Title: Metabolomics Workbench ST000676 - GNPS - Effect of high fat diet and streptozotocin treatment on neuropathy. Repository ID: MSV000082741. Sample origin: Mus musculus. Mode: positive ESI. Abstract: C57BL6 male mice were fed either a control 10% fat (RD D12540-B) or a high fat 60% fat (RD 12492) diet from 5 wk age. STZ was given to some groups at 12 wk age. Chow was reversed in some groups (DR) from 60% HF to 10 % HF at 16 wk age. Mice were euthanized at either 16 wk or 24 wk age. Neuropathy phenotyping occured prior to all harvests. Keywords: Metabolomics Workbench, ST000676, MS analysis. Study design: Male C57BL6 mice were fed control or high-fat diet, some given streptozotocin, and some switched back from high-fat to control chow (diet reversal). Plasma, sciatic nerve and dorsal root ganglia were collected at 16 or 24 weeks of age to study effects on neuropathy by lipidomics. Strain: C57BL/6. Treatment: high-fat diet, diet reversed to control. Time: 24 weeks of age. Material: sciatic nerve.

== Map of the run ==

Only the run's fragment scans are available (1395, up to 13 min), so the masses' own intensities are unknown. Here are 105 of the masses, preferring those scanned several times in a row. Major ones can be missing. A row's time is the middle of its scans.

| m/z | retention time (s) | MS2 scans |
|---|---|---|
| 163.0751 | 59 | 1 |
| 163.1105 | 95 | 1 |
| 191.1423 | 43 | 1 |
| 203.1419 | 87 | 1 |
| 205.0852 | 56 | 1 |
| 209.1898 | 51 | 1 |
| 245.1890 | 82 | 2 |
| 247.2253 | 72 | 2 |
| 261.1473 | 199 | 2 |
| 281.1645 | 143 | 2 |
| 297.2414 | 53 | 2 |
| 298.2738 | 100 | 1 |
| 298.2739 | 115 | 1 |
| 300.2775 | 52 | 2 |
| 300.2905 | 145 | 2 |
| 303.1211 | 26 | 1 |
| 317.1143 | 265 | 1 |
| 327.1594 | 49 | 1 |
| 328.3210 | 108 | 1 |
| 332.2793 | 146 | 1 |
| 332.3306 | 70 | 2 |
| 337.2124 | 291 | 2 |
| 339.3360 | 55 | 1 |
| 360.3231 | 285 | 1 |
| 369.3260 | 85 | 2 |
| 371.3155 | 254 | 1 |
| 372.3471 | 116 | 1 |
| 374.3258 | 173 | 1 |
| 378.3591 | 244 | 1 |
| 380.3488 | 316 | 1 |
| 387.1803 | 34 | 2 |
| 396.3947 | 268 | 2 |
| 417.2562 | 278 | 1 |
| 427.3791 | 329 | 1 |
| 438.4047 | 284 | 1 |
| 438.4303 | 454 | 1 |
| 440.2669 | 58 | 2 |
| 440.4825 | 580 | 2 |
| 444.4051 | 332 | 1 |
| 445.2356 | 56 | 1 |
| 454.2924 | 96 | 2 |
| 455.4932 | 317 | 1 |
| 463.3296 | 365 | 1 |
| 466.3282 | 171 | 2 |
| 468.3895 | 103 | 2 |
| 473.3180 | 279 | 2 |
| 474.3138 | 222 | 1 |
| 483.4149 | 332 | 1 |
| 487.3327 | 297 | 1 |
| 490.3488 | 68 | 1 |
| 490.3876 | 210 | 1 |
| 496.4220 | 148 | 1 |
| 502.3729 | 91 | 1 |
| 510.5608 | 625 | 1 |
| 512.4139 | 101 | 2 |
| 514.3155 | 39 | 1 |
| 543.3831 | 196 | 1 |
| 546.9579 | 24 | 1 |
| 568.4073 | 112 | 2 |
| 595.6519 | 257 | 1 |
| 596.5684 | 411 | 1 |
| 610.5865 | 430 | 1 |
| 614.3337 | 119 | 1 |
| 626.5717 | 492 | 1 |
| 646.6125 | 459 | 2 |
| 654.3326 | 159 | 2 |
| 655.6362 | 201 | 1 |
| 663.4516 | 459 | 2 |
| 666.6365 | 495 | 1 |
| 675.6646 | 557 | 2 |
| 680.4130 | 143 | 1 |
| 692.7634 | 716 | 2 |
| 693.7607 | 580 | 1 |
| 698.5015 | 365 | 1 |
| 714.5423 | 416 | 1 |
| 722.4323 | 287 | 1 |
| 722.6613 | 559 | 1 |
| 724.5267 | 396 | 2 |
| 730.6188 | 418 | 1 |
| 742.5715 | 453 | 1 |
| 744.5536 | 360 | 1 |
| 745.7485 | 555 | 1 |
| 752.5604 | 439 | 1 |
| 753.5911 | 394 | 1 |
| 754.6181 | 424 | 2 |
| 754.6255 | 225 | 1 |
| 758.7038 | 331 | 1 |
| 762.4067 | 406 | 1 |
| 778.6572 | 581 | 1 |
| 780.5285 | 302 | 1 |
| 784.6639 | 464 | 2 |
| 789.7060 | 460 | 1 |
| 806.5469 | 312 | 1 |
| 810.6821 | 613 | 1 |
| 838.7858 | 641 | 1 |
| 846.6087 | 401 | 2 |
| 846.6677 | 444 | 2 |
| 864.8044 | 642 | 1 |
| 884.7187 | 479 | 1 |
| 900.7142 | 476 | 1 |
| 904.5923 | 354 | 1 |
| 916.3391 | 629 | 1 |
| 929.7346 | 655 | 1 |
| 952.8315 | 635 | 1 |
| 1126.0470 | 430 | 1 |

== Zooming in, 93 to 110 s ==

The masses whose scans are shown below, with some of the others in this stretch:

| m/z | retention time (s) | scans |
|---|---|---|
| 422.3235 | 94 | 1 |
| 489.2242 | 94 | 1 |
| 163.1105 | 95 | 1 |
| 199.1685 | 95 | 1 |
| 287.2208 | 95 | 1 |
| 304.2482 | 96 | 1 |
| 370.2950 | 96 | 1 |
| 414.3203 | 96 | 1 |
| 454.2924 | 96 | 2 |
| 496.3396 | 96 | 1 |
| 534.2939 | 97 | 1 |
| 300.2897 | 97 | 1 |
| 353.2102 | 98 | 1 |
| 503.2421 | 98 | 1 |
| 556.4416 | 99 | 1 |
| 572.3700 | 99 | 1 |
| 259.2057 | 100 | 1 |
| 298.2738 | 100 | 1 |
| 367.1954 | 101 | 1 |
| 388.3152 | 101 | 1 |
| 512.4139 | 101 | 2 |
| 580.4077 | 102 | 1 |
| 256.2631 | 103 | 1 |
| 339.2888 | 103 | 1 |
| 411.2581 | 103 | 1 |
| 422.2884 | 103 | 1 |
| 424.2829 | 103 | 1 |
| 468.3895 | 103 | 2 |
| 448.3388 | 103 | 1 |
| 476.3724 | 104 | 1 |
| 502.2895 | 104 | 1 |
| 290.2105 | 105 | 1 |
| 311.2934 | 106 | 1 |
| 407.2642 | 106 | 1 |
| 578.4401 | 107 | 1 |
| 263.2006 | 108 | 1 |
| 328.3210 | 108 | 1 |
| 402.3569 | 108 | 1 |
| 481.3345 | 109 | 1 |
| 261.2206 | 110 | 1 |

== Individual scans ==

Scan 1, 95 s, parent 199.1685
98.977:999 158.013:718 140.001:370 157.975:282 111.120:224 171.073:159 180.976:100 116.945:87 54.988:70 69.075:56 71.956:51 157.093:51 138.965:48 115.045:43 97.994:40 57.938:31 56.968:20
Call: Ion formula probably C12H23O2+. This spectrum alone may not be enough to confirm it. Much of the strong signal is not assigned to this ion.

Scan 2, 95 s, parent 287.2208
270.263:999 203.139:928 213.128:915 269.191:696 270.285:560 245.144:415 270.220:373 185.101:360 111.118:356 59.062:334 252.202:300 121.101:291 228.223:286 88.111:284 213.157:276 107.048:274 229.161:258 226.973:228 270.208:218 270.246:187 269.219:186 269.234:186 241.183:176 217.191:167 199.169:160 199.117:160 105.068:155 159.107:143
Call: Ion formula probably C16H31O4+.

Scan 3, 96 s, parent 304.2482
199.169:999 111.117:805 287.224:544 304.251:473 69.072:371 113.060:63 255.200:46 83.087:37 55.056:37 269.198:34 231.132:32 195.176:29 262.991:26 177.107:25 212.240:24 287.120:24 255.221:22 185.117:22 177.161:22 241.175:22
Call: Ion formula probably C16H34NO4+. This ion alone may not settle the call. Estimated probability 0.75.
Peaks: 111.117: C8H15+; 113.060: C6H9O2+; 199.169: C12H23O2+; 304.251: C16H34NO4+ precursor

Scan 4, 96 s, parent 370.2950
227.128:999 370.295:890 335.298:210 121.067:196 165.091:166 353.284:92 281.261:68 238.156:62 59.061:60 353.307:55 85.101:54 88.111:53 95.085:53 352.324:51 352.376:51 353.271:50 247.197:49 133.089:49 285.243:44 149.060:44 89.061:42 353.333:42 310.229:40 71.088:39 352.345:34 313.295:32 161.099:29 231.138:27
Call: Composition C21H40NO4+; not identified further. Estimated probability 1.00.
Peaks: 85.101: C6H13+; 95.085: C7H11+; 149.060: C9H9O2+; 165.091: C10H13O2+; 227.128: C12H19O4+; 285.243: C17H33O3+; 370.295: C21H40NO4+ precursor
Structure candidates for C21H36O4 [M+NH4]+, most likely first: 8% 2-[2-[2-(4-nonylphenoxy)ethoxy]ethoxy]ethanol, CCCCCCCCCc1ccc(OCCOCCOCCO)cc1; 7% CCCCCCC(C)(C)c1ccc(OCCOCCOCCO)cc1; 85% something else

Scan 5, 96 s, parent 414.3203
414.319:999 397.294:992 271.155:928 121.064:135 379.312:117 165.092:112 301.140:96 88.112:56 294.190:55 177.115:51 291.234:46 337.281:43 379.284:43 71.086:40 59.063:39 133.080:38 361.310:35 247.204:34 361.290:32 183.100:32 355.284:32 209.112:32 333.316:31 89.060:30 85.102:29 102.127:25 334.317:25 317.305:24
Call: C23H44NO5+; most likely C23H40O5 as [M+NH4]+. No structure assigned. Estimated probability 0.93.
Peaks: 71.086: C5H11+; 121.064: C8H9O+; 271.155: C14H23O5+; 379.284: C23H39O4+; 397.294: C23H41O5+; 414.319: C23H44NO5+ precursor
Structure candidates for C23H40O5 [M+NH4]+, most likely first: 31% CCCCCCC(C)(C)c1ccc(OCCOCCOCCOCCO)cc1; 18% nonoxynol 4, CCCCCCCCCc1ccc(OCCOCCOCCOCCO)cc1; 5% CC(C)CCCCCCc1ccc(OCCOCCOCCOCCO)cc1; 3% CCCCCC(C)(CC)c1ccc(OCCOCCOCCOCCO)cc1; 43% something else

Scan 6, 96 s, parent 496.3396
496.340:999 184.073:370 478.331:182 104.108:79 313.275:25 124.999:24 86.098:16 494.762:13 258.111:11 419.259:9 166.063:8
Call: LPC 16:0, C24H50NO7P, [M+H]+; lysophosphatidylcholine by its class-specific fragments.
Peaks: 124.999: C2H6O4P+; 184.073: C5H15NO4P+; 313.275: C19H37O3+; 478.331: C24H49NO6P+; 496.340: C24H51NO7P+ precursor

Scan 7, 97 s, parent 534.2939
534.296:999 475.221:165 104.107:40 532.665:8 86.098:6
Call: Comes out with scan 6, and together they fit one molecule, C24H50NO7P, as [M+H]+ there and [M+K]+ here. So this ion is probably C24H50KNO7P+.
Peaks: 104.107: C5H14NO+; 475.221: C21H41KO7P+; 534.296: C24H50KNO7P+ precursor

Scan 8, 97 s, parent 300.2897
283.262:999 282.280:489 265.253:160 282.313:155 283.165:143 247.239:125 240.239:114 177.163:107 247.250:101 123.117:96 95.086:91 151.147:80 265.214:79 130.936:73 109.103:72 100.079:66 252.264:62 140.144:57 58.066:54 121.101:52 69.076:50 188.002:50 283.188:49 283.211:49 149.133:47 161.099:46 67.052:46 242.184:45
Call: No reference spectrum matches. Ranked ion formulas (unconfirmed): C18H38NO2+, score 0.93. Top candidate: [M+H]+ of C18H37NO2. Assuming C18H38NO2+: assigned product ions: 283.262 C18H35O2+, 282.280 C18H36NO+, 265.253 C18H33O+, 151.147 C11H19+, 149.133 C11H17+, 140.144 C9H18N+, 123.117 C9H15+, 121.101 C9H13+, 95.086 C7H11+. Mass differences fit NH3 to 283.262, H2O to 282.280, H2O + NH3 to 265.253.

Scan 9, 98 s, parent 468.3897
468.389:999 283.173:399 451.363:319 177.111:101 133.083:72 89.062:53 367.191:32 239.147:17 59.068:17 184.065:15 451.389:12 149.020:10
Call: Ion formula probably C24H54NO7+. This scan alone may not settle the call.

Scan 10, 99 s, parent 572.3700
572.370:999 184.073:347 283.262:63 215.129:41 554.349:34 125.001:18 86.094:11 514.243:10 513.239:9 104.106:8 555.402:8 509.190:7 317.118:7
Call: Lipid: LPC 22:4 (C30H54NO7P, [M+H]+).
Peaks: 184.073: C5H15NO4P+; 215.129: C11H19O4+; 283.262: C18H35O2+; 572.370: C30H55NO7P+ precursor

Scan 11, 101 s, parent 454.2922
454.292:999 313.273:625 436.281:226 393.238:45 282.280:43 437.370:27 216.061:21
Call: Fragments are those of a lysophosphatidylethanolamine. Mass fits LPE 16:0, C21H44NO7P, as [M+H]+. Branching and the place of the chain on the backbone are not determined.
Peaks: 282.280: C18H36NO+; 313.273: C19H37O3+; 393.238: C19H38O6P+; 436.281: C21H43NO6P+; 454.292: C21H45NO7P+ precursor

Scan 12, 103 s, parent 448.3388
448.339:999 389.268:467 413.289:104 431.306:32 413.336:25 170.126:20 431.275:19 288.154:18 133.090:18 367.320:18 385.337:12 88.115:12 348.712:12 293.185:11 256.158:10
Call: Ion formula probably C25H47NNaO4+. Estimated probability 0.87. Likely class: Fatty Acyls. This ion alone may not settle the call.
Peaks: 389.268: C22H38NaO4+; 448.339: C25H47NNaO4+ precursor

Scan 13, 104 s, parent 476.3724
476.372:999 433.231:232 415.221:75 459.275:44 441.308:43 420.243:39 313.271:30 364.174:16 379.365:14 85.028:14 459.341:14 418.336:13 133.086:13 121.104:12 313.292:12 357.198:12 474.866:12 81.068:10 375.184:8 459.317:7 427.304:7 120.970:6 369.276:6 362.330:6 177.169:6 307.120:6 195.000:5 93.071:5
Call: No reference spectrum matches. No formula scored well. Small ions: 133.086 C6H13O3+, 85.028 C4H5O2+.

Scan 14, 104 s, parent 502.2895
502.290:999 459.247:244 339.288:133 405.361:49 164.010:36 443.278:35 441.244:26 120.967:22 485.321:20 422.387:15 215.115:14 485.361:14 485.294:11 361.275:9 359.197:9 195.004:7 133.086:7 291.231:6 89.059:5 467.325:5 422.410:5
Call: [M+Na]+ of C23H46NO7P. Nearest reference: LPE 18:1; the fit is partial. Belongs to lysophosphatidylethanolamine.
Peaks: 459.247: C21H41NaO7P+; 502.290: C23H46NNaO7P+ precursor

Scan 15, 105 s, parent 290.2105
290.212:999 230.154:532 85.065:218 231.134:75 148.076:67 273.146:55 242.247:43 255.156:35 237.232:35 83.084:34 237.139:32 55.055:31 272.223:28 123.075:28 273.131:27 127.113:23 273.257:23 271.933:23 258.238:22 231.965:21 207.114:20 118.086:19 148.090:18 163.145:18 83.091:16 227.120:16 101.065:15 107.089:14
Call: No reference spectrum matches. Ranked ion formulas (unconfirmed): C18H28NO2+, score 0.37. Small ions: 85.065 C5H9O+.

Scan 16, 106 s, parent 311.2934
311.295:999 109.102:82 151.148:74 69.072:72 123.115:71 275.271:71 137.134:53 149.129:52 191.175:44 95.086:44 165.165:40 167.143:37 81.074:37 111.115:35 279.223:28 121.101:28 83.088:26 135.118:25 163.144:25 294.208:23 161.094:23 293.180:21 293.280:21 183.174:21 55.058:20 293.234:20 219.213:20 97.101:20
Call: Composition C20H39O2+; not identified further.

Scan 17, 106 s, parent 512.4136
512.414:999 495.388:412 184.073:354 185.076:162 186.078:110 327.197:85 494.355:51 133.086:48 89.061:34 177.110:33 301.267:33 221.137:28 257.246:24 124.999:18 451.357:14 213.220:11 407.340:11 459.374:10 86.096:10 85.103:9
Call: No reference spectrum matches. No formula scored well. Mass differences fit NH3 to 495.388. Small ions: 133.086 C6H13O3+.

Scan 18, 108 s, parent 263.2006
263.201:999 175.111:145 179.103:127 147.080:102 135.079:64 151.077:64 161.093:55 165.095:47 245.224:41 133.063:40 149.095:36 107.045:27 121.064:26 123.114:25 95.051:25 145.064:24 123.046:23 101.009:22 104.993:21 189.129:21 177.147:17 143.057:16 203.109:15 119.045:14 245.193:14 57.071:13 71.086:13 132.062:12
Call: Composition C17H27O2+; not identified further. This scan alone may not settle the call.

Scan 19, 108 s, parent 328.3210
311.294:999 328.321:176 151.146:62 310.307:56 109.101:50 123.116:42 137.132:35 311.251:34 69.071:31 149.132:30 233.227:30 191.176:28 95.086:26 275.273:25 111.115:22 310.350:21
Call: Composition C20H42NO2+; not identified further. This ion alone may not settle the call. Estimated probability 0.95.
Peaks: 109.101: C8H13+; 311.294: C20H39O2+; 328.321: C20H42NO2+ precursor

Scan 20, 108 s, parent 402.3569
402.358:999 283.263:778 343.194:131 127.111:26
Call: Composition C23H48NO4+; not identified further. Estimated probability 0.96.
Peaks: 283.263: C18H35O2+; 402.358: C23H48NO4+ precursor

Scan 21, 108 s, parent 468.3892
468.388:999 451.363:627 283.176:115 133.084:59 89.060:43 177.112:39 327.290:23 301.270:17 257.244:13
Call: C24H54NO7+; most likely C24H50O7 as [M+NH4]+. No structure assigned. Estimated probability 0.93. Likely class: Organooxygen compounds.
Peaks: 283.176: C12H27O7+; 451.363: C24H51O7+; 468.388: C24H54NO7+ precursor
Structure candidates for C24H50O7 [M+NH4]+, most likely first: 45% Hexaethylene glycol monododecyl ether, CCCCCCCCCCCCOCCOCCOCCOCCOCCOCCO; 4% CCCCCCCCCCC(C)OCCOCCOCCOCCOCCOCCO (in silico); 3% CCCCCCCC(CCCC)OCCOCCOCCOCCOCCOCCO; 48% something else

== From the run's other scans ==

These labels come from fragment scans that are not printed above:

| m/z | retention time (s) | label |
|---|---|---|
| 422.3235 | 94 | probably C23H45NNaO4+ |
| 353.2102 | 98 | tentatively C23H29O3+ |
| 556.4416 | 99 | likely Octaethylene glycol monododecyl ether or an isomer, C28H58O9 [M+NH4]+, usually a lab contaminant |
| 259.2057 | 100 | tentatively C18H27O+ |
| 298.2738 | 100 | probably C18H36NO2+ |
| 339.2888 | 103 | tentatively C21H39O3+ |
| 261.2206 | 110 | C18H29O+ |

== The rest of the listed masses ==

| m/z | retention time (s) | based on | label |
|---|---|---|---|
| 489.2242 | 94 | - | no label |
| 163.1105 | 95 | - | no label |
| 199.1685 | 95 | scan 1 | tentatively C12H23O2+ (the spectrum may be mixed) |
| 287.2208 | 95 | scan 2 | tentatively C16H31O4+ |
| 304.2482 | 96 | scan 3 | tentatively C16H34NO4+ |
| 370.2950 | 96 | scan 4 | C21H40NO4+, in a PEG-type series, so probably a contaminant |
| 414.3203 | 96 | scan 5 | probably C23H40O5 [M+NH4]+, in a PEG-type series, so probably a contaminant |
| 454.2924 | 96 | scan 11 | LPE 16:0, C21H44NO7P [M+H]+ |
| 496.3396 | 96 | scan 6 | LPC 16:0, C24H50NO7P [M+H]+ |
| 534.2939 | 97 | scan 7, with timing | probably [M+K]+ of the molecule that gives 496.3396 (LPC 16:0) |
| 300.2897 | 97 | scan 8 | no label |
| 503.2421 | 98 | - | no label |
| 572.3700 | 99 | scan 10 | LPC 22:4, C30H54NO7P [M+H]+ |
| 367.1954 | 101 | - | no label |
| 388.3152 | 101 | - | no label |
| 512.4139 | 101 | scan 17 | no label |
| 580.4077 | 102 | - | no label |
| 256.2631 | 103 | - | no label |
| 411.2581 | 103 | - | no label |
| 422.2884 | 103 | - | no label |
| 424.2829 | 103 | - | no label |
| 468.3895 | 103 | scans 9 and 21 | probably C24H50O7 [M+NH4]+ |
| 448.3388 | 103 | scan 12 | tentatively C25H47NNaO4+ |
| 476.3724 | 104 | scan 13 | no label |
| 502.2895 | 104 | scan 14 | tentatively LPE 18:1 or an isomer, C23H46NO7P [M+Na]+ |
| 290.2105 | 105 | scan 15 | no label |
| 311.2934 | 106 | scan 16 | probably C20H39O2+ |
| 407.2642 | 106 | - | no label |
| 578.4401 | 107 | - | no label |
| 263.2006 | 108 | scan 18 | probably C17H27O2+ |
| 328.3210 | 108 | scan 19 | probably C20H42NO2+ |
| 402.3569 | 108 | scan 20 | C23H48NO4+ |
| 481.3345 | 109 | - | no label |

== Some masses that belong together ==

- At 96 s, 2 masses probably come from one molecule, LPC 16:0 (C24H50NO7P): 496.3396 [M+H]+ and 534.2939 [M+K]+.